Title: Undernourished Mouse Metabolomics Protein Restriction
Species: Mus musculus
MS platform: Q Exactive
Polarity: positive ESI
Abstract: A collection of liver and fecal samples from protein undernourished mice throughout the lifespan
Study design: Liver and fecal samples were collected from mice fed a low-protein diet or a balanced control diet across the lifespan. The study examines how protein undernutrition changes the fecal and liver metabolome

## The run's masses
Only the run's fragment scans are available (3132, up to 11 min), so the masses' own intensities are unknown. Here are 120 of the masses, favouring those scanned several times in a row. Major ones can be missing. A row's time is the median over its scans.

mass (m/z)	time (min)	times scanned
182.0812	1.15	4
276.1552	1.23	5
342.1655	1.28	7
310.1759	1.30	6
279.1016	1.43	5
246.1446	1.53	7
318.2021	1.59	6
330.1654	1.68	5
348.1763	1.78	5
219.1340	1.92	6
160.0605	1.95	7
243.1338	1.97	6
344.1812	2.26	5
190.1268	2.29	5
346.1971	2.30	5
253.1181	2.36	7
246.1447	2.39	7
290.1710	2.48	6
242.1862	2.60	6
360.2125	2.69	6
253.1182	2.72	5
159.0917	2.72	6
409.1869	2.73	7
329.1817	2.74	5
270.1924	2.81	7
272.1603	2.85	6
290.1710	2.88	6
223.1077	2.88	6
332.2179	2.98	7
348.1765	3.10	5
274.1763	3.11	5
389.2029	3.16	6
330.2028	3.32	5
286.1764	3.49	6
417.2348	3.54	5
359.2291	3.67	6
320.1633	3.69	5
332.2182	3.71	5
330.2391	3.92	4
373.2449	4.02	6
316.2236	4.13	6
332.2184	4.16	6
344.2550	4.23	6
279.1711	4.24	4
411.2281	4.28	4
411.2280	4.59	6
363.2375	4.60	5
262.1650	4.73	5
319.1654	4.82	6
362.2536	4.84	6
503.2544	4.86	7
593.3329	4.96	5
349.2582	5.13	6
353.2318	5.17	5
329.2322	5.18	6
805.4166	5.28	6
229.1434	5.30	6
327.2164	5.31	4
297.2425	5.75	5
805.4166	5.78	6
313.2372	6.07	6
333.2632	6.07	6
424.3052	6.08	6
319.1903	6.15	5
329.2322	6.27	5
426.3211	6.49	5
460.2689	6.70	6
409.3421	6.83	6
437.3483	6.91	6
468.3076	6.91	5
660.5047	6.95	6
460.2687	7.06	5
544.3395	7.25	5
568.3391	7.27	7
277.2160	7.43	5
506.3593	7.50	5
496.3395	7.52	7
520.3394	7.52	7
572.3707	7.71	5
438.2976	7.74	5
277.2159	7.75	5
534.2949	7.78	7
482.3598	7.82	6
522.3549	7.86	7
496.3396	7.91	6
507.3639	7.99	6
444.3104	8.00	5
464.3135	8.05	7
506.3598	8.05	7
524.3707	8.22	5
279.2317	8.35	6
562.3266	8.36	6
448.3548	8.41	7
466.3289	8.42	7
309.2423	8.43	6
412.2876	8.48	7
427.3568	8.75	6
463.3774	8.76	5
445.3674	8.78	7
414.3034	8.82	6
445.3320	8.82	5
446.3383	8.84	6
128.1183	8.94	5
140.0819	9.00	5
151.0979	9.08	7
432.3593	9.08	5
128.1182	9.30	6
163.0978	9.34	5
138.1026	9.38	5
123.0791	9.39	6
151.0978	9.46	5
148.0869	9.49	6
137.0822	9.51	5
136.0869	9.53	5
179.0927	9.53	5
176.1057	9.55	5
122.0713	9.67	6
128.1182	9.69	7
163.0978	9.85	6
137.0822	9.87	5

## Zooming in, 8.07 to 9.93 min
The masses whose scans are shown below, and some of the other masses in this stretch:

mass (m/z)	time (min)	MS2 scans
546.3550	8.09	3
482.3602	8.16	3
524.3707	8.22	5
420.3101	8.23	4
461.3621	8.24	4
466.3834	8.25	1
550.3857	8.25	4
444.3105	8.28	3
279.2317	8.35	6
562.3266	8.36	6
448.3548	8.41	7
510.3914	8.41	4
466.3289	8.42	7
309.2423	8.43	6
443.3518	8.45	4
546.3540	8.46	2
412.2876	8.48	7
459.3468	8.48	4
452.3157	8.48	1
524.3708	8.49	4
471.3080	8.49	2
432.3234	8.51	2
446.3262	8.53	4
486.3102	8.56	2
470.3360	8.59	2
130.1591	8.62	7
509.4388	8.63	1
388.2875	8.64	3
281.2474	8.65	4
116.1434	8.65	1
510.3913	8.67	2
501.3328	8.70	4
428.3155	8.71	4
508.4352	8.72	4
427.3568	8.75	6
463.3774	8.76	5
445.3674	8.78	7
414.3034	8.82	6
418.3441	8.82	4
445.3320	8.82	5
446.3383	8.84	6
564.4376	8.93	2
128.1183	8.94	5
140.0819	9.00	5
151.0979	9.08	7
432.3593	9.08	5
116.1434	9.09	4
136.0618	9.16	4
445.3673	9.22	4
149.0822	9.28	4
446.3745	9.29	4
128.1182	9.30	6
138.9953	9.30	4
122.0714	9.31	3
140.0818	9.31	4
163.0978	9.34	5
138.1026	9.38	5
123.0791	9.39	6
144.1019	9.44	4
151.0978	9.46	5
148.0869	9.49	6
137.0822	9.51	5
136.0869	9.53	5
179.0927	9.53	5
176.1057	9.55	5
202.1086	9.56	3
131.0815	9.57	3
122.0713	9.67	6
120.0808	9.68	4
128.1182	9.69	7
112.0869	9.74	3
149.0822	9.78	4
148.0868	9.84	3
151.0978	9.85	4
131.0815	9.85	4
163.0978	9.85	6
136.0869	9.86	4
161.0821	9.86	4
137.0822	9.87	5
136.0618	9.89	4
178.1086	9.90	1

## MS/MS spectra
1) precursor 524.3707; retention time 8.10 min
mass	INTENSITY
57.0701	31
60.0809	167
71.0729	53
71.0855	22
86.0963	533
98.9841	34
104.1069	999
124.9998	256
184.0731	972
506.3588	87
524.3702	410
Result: [M+H]+ of LPC 18:0, C26H54NO7P (rule-based lipid annotation).
Peak assignments:
524.3702: precursor
506.3588: C26H53NO6P+ (loss of H2O)
184.0731: C5H15NO4P+
124.9998: C2H6O4P+
104.1069: C5H14NO+
86.0963: C5H12N+
60.0809: C3H10N+

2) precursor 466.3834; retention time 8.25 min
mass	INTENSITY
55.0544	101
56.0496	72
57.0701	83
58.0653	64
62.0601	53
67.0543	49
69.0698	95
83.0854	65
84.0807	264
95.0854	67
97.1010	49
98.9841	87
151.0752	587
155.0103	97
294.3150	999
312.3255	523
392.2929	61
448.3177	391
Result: By mass alone: 95.0854 C7H11+, 84.0807 C5H10N+, 83.0854 C6H11+, 69.0698 C5H9+, 62.0601 C2H8NO+, 58.0653 C3H8N+, 57.0701 C4H9+, 56.0496 C3H6N+, 55.0544 C4H7+. Possible markers: 84.0807 (lysine or pipecolate immonium). Formula: undetermined. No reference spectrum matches.

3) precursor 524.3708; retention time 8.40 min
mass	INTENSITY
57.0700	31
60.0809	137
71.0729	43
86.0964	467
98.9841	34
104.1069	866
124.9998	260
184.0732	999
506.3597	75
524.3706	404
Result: Level 3: LPC 18:0 | C26H54NO7P | [M+H]+.
Peak assignments:
524.3706: precursor
506.3597: C26H53NO6P+ (loss of H2O)
184.0732: C5H15NO4P+
124.9998: C2H6O4P+
104.1069: C5H14NO+
86.0964: C5H12N+
60.0809: C3H10N+

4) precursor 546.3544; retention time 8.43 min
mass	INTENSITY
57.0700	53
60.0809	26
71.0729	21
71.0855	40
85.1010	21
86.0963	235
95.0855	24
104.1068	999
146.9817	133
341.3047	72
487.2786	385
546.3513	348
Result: Elutes with scan 3, and the two masses fit one molecule, C26H54NO7P, as [M+H]+ there and [M+Na]+ here. The ion is then C26H54NNaO7P+.
Peak assignments:
546.3513: precursor
487.2786: C23H45NaO7P+ (loss of C3H9N)
341.3047: C21H41O3+
146.9817: C2H5NaO4P+
104.1068: C5H14NO+
86.0963: C5H12N+
57.0700: C4H9+

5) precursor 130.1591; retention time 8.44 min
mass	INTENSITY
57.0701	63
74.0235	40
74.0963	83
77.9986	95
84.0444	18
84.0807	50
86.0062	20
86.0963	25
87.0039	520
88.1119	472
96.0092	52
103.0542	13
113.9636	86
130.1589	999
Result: Ion formula C8H20N+; adduct and structure open.

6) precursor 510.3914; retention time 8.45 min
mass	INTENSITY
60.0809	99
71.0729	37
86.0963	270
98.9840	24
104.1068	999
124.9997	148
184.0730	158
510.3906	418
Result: Likely formula C26H56NO6P ([M+H]+, ion C26H57NO6P+). (p = 0.91). Likely class: Glycerophospholipids.
Peak assignments:
510.3906: precursor
184.0730: C5H15NO4P+
124.9997: C2H6O4P+
104.1068: C5H14NO+
86.0963: C5H12N+
60.0809: C3H10N+

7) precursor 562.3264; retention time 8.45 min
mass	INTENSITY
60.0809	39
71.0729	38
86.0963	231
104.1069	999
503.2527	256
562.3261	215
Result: A weak lead: LPC 18:0, C26H54NO7P, [M+K]+. (p = 0.56).
Peak assignments:
562.3261: precursor
503.2527: C23H45KO7P+ (loss of C3H9N)
104.1069: C5H14NO+
86.0963: C5H12N+

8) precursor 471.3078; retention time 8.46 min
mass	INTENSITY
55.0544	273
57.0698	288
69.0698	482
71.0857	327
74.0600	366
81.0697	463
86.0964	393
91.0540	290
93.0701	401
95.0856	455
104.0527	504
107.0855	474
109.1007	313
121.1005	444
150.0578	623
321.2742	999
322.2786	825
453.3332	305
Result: By mass alone: 121.1005 C9H13+, 109.1007 C8H13+, 107.0855 C8H11+, 95.0856 C7H11+, 93.0701 C7H9+, 91.0540 C7H7+, 86.0964 C5H12N+, 81.0697 C6H9+, 74.0600 C3H8NO+, 71.0857 C5H11+, 69.0698 C5H9+, 57.0698 C4H9+, 55.0544 C4H7+. Possible markers: 91.0540 (benzyl or tropylium), 86.0964 (leucine or isoleucine immonium). Formula: undetermined. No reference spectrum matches.

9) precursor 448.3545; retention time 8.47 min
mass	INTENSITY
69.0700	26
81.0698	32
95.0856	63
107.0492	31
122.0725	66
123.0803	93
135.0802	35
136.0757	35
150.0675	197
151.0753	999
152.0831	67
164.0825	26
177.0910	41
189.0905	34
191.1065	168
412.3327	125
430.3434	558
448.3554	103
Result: Mass differences fit H2O to 430.3434, 2 H2O to 412.3327. Candidate ion formulas, none certain: C26H46N3O3+ 0.58. The first would be C26H45N3O3 as [M+H]+. If C26H46N3O3+: fragment formulas: 430.3434 C26H44N3O2+, 412.3327 C26H42N3O+, 191.1065 C12H15O2+, 177.0910 C11H13O2+, 151.0753 C9H11O2+, 123.0803 C8H11O+, 95.0856 C7H11+. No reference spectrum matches.

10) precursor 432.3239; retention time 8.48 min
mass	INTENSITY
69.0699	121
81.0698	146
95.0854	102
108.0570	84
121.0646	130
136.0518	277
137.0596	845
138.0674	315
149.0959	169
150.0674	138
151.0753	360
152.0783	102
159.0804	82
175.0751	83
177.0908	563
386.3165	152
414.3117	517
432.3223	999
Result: By mass alone: 149.0959 C10H13O+, 121.0646 C8H9O+, 95.0854 C7H11+, 81.0698 C6H9+, 69.0699 C5H9+. Candidate ion formulas, none certain: C23H47NO4P+ 0.40. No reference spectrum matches.

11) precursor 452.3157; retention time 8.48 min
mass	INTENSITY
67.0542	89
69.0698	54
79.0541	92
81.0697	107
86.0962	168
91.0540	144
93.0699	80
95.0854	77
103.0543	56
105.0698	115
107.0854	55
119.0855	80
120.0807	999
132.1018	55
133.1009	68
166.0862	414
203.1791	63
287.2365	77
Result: Likely formula C29H41NO3 ([M+H]+, ion C29H42NO3+). (p = 0.99). Likely class: Carboxylic acids and derivatives.
Peak assignments:
287.2365: C20H31O+
203.1791: C15H23+
166.0862: C9H12NO2+
133.1009: C10H13+
132.1018: C6H14NO2+
120.0807: C8H10N+
119.0855: C9H11+
107.0854: C8H11+
105.0698: C8H9+
103.0543: C8H7+
95.0854: C7H11+
93.0699: C7H9+
91.0540: C7H7+
86.0962: C5H12N+
81.0697: C6H9+
79.0541: C6H7+
69.0698: C5H9+
67.0542: C5H7+

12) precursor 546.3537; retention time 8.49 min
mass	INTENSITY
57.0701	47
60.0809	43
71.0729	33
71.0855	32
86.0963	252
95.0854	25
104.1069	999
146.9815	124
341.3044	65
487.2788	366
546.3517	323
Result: Comes out with scan 3, and the two masses fit one molecule, C26H54NO7P, as [M+H]+ there and [M+Na]+ here. So this ion is probably C26H54NNaO7P+.
Peak assignments:
546.3517: precursor
487.2788: C23H45NaO7P+ (loss of C3H9N)
341.3044: C21H41O3+
146.9815: C2H5NaO4P+
104.1069: C5H14NO+
86.0963: C5H12N+
60.0809: C3H10N+
57.0701: C4H9+

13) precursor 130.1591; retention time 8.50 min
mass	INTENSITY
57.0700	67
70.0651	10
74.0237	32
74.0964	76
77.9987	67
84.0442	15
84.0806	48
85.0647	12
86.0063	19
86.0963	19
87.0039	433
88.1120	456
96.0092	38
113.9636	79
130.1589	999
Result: Ion formula C8H20N+; adduct and structure open.

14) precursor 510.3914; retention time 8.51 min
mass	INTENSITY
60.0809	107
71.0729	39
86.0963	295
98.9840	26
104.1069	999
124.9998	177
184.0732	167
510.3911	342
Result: Likely formula C26H56NO6P ([M+H]+, ion C26H57NO6P+). (p = 0.91). Likely class: Glycerophospholipids.
Peak assignments:
510.3911: precursor
184.0732: C5H15NO4P+
124.9998: C2H6O4P+
104.1069: C5H14NO+
86.0963: C5H12N+
60.0809: C3H10N+

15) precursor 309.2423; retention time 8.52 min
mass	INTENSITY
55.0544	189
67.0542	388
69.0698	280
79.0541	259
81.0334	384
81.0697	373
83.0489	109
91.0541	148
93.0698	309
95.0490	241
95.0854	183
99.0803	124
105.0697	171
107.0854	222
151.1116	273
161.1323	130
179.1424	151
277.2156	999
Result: A weak lead: FA 18:3;O methyl ester, C19H32O3, [M+H]+. (p = 0.63).
Peak assignments:
277.2156: C18H29O2+ (loss of CH4O)
179.1424: C12H19O+
161.1323: C12H17+
151.1116: C10H15O+
107.0854: C8H11+
105.0697: C8H9+
99.0803: C6H11O+
95.0854: C7H11+
95.0490: C6H7O+
93.0698: C7H9+
91.0541: C7H7+
83.0489: C5H7O+
81.0697: C6H9+
81.0334: C5H5O+
79.0541: C6H7+
69.0698: C5H9+
67.0542: C5H7+
55.0544: C4H7+

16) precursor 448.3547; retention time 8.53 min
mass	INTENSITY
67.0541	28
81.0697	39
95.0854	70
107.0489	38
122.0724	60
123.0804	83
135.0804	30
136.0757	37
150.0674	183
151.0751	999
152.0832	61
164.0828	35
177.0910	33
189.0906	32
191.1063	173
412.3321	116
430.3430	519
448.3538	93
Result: Mass differences fit H2O to 430.3430. Candidate ion formulas, none certain: C26H46N3O3+ 0.55. The first would be C26H45N3O3 as [M+H]+. If C26H46N3O3+: assigned product ions: 430.3430 C26H44N3O2+, 412.3321 C26H42N3O+, 191.1063 C12H15O2+, 151.0751 C9H11O2+, 123.0804 C8H11O+, 95.0854 C7H11+. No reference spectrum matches.

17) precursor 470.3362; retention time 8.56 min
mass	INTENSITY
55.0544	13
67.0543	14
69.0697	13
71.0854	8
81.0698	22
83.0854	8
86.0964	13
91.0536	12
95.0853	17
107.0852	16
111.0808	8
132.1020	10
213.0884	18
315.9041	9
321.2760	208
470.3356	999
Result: By mass alone: 107.0852 C8H11+, 95.0853 C7H11+, 91.0536 C7H7+, 86.0964 C5H12N+, 81.0698 C6H9+, 69.0697 C5H9+, 67.0543 C5H7+, 55.0544 C4H7+. Formula: undetermined. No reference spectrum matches.

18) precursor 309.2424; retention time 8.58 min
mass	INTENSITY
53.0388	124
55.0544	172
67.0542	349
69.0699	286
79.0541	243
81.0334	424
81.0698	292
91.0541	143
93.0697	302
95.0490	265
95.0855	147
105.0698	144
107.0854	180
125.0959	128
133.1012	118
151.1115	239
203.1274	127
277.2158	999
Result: A weak lead: FA 18:3;O methyl ester, C19H32O3, [M+H]+. (p = 0.63).
Peak assignments:
277.2158: C18H29O2+ (loss of CH4O)
151.1115: C10H15O+
133.1012: C10H13+
125.0959: C8H13O+
107.0854: C8H11+
105.0698: C8H9+
95.0855: C7H11+
95.0490: C6H7O+
93.0697: C7H9+
91.0541: C7H7+
81.0698: C6H9+
81.0334: C5H5O+
79.0541: C6H7+
69.0699: C5H9+
67.0542: C5H7+
55.0544: C4H7+
53.0388: C4H5+

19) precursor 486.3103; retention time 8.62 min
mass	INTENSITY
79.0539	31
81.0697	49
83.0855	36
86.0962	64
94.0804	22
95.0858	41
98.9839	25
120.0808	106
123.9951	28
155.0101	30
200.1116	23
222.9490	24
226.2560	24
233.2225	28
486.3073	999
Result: By mass alone: 120.0808 C8H10N+, 95.0858 C7H11+, 86.0962 C5H12N+, 83.0855 C6H11+, 81.0697 C6H9+, 79.0539 C6H7+. Possible markers: 120.0808 (phenylalanine immonium), 86.0962 (leucine or isoleucine immonium). Formula: undetermined. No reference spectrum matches.

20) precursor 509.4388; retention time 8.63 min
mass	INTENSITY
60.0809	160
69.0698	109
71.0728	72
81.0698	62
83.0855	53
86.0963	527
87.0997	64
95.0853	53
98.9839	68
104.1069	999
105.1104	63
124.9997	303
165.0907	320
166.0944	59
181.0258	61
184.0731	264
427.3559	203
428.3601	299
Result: Ion formula C31H58NO4+; adduct and structure open. (p = 0.97) Likely class: Prenol lipids. The selected precursor is its M+1 isotope peak.

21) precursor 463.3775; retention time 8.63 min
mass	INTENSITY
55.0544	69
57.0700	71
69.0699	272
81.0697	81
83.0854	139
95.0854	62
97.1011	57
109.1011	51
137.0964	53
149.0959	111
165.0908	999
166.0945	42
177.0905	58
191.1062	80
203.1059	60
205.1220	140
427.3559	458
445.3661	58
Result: [M+H]+ of C29H50O4; a weak lead is Cc1c(C)c2c(c(C)c1O)CCC(C)(CCCC(C)CCCC(C)(O)CCCC(C)(C)O)O2 or something close to it. (p = 0.51). Likely class: Prenol lipids.
Structure candidates for C29H50O4 [M+H]+, most likely first:
Cc1c(C)c2c(c(C)c1O)CCC(C)(CCCC(C)CCCC(C)(O)CCCC(C)(C)O)O2 (15%)
Cc1c(C)c2c(c(C)c1O)CCC(C)(CCCC(C)CC(O)CC(C)CCCC(C)(C)O)O2 (5%)
none of these (80%)
Peak assignments:
445.3661: C29H49O3+ (loss of H2O)
427.3559: C29H47O2+ (loss of 2 H2O)
205.1220: C13H17O2+
203.1059: C13H15O2+
191.1062: C12H15O2+
177.0905: C11H13O2+
165.0908: C10H13O2+
149.0959: C10H13O+
137.0964: C9H13O+
109.1011: C8H13+
97.1011: C7H13+
95.0854: C7H11+
83.0854: C6H11+
81.0697: C6H9+
69.0699: C5H9+
57.0700: C4H9+
55.0544: C4H7+

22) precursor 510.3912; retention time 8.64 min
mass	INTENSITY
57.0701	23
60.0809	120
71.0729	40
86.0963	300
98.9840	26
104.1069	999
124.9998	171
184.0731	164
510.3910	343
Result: Likely formula C26H56NO6P ([M+H]+, ion C26H57NO6P+). (p = 0.91). Likely class: Glycerophospholipids.
Peak assignments:
510.3910: precursor
184.0731: C5H15NO4P+
124.9998: C2H6O4P+
104.1069: C5H14NO+
86.0963: C5H12N+
60.0809: C3H10N+

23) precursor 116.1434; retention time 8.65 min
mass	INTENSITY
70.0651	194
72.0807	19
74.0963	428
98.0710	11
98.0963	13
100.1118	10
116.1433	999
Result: Likely formula C7H17N ([M+H]+, ion C7H18N+). (p = 0.87). Likely class: Organonitrogen compounds.
Structure candidates for C7H17N [M+H]+, most likely first:
Butylisopropylamine, CCCCNC(C)C (17%)
methanidyl(dipropyl)azanium, [CH2-][NH+](CCC)CCC (3%)
none of these (80%)
Peak assignments:
116.1433: precursor
74.0963: C4H12N+ (loss of C3H6)
72.0807: C4H10N+ (loss of C3H8)

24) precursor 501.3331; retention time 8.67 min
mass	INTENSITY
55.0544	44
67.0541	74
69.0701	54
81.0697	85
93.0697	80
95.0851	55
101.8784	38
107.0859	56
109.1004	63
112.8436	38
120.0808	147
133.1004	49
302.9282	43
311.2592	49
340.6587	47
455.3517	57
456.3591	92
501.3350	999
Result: Elutes with scan 21, and together they fit one molecule, C29H50O4, as [M+H]+ there and [M+K]+ here. Going by this scan only: By mass alone: 133.1004 C10H13+, 120.0808 C8H10N+, 107.0859 C8H11+, 95.0851 C7H11+, 93.0697 C7H9+, 81.0697 C6H9+, 69.0701 C5H9+, 67.0541 C5H7+, 55.0544 C4H7+. Possible markers: 120.0808 (phenylalanine immonium). Formula: undetermined. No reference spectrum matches.

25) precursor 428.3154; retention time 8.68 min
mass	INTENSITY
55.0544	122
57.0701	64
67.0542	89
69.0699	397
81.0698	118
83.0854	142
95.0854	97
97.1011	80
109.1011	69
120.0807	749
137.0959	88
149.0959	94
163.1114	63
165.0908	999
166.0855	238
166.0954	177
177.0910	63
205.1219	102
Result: [M+H]+ of FA 18:2 amide of phenylalanine, C27H41NO3; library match, given at the level the spectrum supports. Double-bond position and branching are not determined. Class: N-acyl amide.
Peak assignments:
205.1219: C13H17O2+
177.0910: C11H13O2+
166.0855: C9H12NO2+
165.0908: C10H13O2+
163.1114: C11H15O+
149.0959: C10H13O+
137.0959: C9H13O+
120.0807: C8H10N+
109.1011: C8H13+
97.1011: C7H13+
95.0854: C7H11+
83.0854: C6H11+
81.0698: C6H9+
69.0699: C5H9+
67.0542: C5H7+
57.0701: C4H9+
55.0544: C4H7+

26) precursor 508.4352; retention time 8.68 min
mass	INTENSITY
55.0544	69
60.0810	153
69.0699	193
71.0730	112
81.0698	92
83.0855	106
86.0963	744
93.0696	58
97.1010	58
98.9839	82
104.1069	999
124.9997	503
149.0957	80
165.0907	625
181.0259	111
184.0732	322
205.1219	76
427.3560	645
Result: Candidate ion formulas, none certain: C31H58NO4+ 0.82. If C31H58NO4+: assigned ions: 427.3560 C29H47O2+, 205.1219 C13H17O2+, 165.0907 C10H13O2+, 149.0957 C10H13O+, 97.1010 C7H13+, 93.0696 C7H9+, 83.0855 C6H11+, 81.0698 C6H9+, 69.0699 C5H9+, 55.0544 C4H7+. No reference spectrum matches.

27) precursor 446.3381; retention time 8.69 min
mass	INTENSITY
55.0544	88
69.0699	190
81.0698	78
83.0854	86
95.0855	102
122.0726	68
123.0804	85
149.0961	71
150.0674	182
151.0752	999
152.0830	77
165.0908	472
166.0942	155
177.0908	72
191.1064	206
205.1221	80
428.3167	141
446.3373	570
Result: Candidate ion formulas, none certain: C26H44N3O3+ 0.76; C24H49NO4P+ 0.10. The first would be C26H43N3O3 as [M+H]+. If C26H44N3O3+: peaks explained: 205.1221 C13H17O2+, 191.1064 C12H15O2+, 177.0908 C11H13O2+, 165.0908 C10H13O2+, 151.0752 C9H11O2+, 149.0961 C10H13O+, 123.0804 C8H11O+, 95.0855 C7H11+, 83.0854 C6H11+, 81.0698 C6H9+, 69.0699 C5H9+, 55.0544 C4H7+. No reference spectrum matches.

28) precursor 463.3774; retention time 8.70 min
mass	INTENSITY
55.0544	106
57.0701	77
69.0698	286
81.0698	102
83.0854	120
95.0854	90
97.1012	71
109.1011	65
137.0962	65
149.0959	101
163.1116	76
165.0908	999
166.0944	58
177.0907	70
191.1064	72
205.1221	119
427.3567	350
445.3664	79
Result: [M+H]+ of C29H50O4; a weak lead is Cc1c(C)c2c(c(C)c1O)CCC(C)(CCCC(C)CCCC(C)(O)CCCC(C)(C)O)O2 or something close to it. (p = 0.51). Likely class: Prenol lipids.
Structure candidates for C29H50O4 [M+H]+, most likely first:
Cc1c(C)c2c(c(C)c1O)CCC(C)(CCCC(C)CCCC(C)(O)CCCC(C)(C)O)O2 (15%)
Cc1c(C)c2c(c(C)c1O)CCC(C)(CCCC(C)CC(O)CC(C)CCCC(C)(C)O)O2 (5%)
none of these (80%)
Peak assignments:
445.3664: C29H49O3+ (loss of H2O)
427.3567: C29H47O2+ (loss of 2 H2O)
205.1221: C13H17O2+
191.1064: C12H15O2+
177.0907: C11H13O2+
165.0908: C10H13O2+
163.1116: C11H15O+
149.0959: C10H13O+
137.0962: C9H13O+
109.1011: C8H13+
97.1012: C7H13+
95.0854: C7H11+
83.0854: C6H11+
81.0698: C6H9+
69.0698: C5H9+
57.0701: C4H9+
55.0544: C4H7+

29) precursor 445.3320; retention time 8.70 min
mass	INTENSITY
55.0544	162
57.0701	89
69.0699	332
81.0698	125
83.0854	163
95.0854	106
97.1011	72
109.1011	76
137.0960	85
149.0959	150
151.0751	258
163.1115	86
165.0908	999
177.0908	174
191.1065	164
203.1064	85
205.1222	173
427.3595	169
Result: Best ion formula, uncertain: C28H45O4+. A better scan would help confirm this. (p = 0.68).
Peak assignments:
205.1222: C13H17O2+
203.1064: C13H15O2+
191.1065: C12H15O2+
177.0908: C11H13O2+
165.0908: C10H13O2+
163.1115: C11H15O+
151.0751: C9H11O2+
149.0959: C10H13O+
137.0960: C9H13O+
109.1011: C8H13+
97.1011: C7H13+
95.0854: C7H11+
83.0854: C6H11+
81.0698: C6H9+
69.0699: C5H9+
57.0701: C4H9+
55.0544: C4H7+

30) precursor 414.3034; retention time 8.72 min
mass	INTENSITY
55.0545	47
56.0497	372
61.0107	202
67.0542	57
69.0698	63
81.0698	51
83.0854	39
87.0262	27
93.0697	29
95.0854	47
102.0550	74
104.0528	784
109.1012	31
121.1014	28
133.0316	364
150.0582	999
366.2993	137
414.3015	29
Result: Probably FA 18:1 amide of methionine, C23H43NO3S, as [M+H]+. (p = 0.77).
Peak assignments:
414.3015: precursor
366.2993: C22H40NO3+ (loss of CH4S)
150.0582: C5H12NO2S+
133.0316: C5H9O2S+
104.0528: C4H10NS+
102.0550: C4H8NO2+
95.0854: C7H11+
81.0698: C6H9+
69.0698: C5H9+
67.0542: C5H7+
61.0107: C2H5S+
56.0497: C3H6N+
55.0545: C4H7+

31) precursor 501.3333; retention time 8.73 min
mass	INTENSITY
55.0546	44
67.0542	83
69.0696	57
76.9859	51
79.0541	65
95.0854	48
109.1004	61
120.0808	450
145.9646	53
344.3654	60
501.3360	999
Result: Comes out with scan 21, and the two masses fit one molecule, C29H50O4, as [M+H]+ there and [M+K]+ here. From this scan alone: By mass alone: 120.0808 C8H10N+, 95.0854 C7H11+, 79.0541 C6H7+, 69.0696 C5H9+, 67.0542 C5H7+, 55.0546 C4H7+. Possible markers: 120.0808 (phenylalanine immonium). Formula: undetermined. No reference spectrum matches.

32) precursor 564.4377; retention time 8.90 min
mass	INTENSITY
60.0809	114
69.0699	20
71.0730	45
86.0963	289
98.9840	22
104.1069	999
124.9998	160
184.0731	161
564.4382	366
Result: Likely formula C30H62NO6P ([M+H]+, ion C30H63NO6P+). (p = 0.94). Likely class: Glycerophospholipids.
Peak assignments:
564.4382: precursor
184.0731: C5H15NO4P+
124.9998: C2H6O4P+
104.1069: C5H14NO+
86.0963: C5H12N+
60.0809: C3H10N+

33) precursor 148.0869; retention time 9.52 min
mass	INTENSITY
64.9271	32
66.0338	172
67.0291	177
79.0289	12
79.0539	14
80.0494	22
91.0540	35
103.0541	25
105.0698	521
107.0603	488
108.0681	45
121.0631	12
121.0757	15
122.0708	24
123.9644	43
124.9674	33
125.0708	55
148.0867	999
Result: Ion formula C8H10N3+; adduct and structure open. (p = 1.00).
Peak assignments:
148.0867: precursor
122.0708: C6H8N3+ (loss of C2H2)
107.0603: C6H7N2+ (loss of C2H3N)
91.0540: C7H7+ (loss of CH3N3)
80.0494: C5H6N+ (loss of C3H4N2)
67.0291: C3H3N2+ (loss of C5H7N)
66.0338: C4H4N+ (loss of C4H6N2)

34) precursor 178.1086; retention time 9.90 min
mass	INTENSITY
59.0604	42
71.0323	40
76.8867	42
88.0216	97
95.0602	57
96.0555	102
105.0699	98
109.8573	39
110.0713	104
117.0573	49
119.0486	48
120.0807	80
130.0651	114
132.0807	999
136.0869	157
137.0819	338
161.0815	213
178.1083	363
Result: Ion formula C8H12N5+; adduct and structure open.

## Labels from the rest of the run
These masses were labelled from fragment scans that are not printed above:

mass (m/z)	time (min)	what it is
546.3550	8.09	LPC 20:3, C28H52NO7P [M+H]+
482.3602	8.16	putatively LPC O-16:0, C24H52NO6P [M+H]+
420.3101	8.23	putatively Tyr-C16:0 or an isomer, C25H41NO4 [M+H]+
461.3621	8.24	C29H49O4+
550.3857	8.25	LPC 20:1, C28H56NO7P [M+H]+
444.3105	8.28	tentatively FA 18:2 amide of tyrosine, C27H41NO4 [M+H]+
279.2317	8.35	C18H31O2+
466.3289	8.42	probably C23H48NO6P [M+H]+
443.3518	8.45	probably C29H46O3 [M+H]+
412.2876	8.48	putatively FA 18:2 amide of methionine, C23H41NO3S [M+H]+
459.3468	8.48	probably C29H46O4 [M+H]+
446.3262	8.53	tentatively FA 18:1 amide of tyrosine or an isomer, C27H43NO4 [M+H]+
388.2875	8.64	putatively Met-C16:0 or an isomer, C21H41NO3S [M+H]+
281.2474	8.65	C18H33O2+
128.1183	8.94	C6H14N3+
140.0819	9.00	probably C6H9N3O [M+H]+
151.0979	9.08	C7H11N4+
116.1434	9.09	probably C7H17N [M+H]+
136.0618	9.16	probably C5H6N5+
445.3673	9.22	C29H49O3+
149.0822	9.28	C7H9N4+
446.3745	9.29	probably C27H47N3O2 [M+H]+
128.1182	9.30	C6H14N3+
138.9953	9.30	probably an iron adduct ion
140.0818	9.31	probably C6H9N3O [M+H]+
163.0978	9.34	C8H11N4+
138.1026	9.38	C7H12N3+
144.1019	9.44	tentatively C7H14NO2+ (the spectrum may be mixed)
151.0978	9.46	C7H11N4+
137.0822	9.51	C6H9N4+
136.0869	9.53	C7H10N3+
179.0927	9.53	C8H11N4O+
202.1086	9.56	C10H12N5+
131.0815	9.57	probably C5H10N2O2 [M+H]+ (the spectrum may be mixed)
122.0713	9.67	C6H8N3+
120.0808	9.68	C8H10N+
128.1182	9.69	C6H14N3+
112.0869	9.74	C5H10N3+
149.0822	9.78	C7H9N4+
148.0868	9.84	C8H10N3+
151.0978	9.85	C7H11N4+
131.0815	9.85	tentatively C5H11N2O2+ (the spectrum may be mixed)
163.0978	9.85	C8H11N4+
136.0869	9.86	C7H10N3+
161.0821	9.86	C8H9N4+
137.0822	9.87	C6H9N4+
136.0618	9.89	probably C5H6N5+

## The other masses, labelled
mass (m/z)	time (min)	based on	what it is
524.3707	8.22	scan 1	LPC 18:0, C26H54NO7P [M+H]+
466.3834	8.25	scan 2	unknown
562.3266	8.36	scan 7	tentatively LPC 18:0, C26H54NO7P [M+K]+
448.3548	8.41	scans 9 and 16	unknown
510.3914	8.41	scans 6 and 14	probably C26H56NO6P [M+H]+
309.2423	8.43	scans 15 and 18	tentatively FA 18:3;O methyl ester, C19H32O3 [M+H]+
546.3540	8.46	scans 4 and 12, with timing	probably [M+Na]+ of the molecule that gives 524.3708 (LPC 18:0)
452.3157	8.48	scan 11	probably C29H41NO3 [M+H]+
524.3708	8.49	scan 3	LPC 18:0, C26H54NO7P [M+H]+
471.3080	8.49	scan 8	unknown
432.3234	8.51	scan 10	unknown
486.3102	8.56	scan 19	unknown
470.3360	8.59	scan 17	unknown
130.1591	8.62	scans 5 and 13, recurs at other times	probably C8H20N+ (perhaps background, or a peak's tail)
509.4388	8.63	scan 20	perhaps an isotope peak of C31H58NO4+
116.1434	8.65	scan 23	probably C7H17N [M+H]+
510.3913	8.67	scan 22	probably C26H56NO6P [M+H]+
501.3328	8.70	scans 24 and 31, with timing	probably [M+K]+ of the molecule that gives 463.3774 (C29H50O4)
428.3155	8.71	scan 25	putatively FA 18:2 amide of phenylalanine, C27H41NO3 [M+H]+
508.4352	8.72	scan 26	unknown
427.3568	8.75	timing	probably [M+H-2H2O]+ of the molecule that gives 463.3774 (C29H50O4)
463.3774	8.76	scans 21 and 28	tentatively Cc1c(C)c2c(c(C)c1O)CCC(C)(CCCC(C)CCCC(C)(O)CCCC(C)(C)O)O2 or an isomer, C29H50O4 [M+H]+
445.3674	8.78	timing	probably [M+H-H2O]+ of the molecule that gives 463.3774 (C29H50O4)
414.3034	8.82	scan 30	likely FA 18:1 amide of methionine, C23H43NO3S [M+H]+
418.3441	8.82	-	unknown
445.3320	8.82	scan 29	tentatively C28H45O4+
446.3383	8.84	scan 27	unknown
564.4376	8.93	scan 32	probably C30H62NO6P [M+H]+
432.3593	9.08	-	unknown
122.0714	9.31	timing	probably [M+H-H2O]+ of the molecule that gives 140.0818 (C6H9N3O)
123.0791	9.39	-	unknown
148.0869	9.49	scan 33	C8H10N3+
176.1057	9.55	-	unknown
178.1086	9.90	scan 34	probably C8H12N5+

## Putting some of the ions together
- At 8.49 min, 2 masses probably come from one molecule, LPC 18:0 (C26H54NO7P): 524.3708 [M+H]+ and 546.3540 [M+Na]+.
- At 8.76 min, 4 masses probably come from one molecule, tentatively Cc1c(C)c2c(c(C)c1O)CCC(C)(CCCC(C)CCCC(C)(O)CCCC(C)(C)O)O2 or an isomer (C29H50O4): 463.3774 [M+H]+, 501.3328 [M+K]+, 445.3674 [M+H-H2O]+ and 427.3568 [M+H-2H2O]+.
- At 9.31 min, 2 masses probably come from one molecule, C6H9N3O: 140.0818 [M+H]+ and 122.0714 [M+H-H2O]+.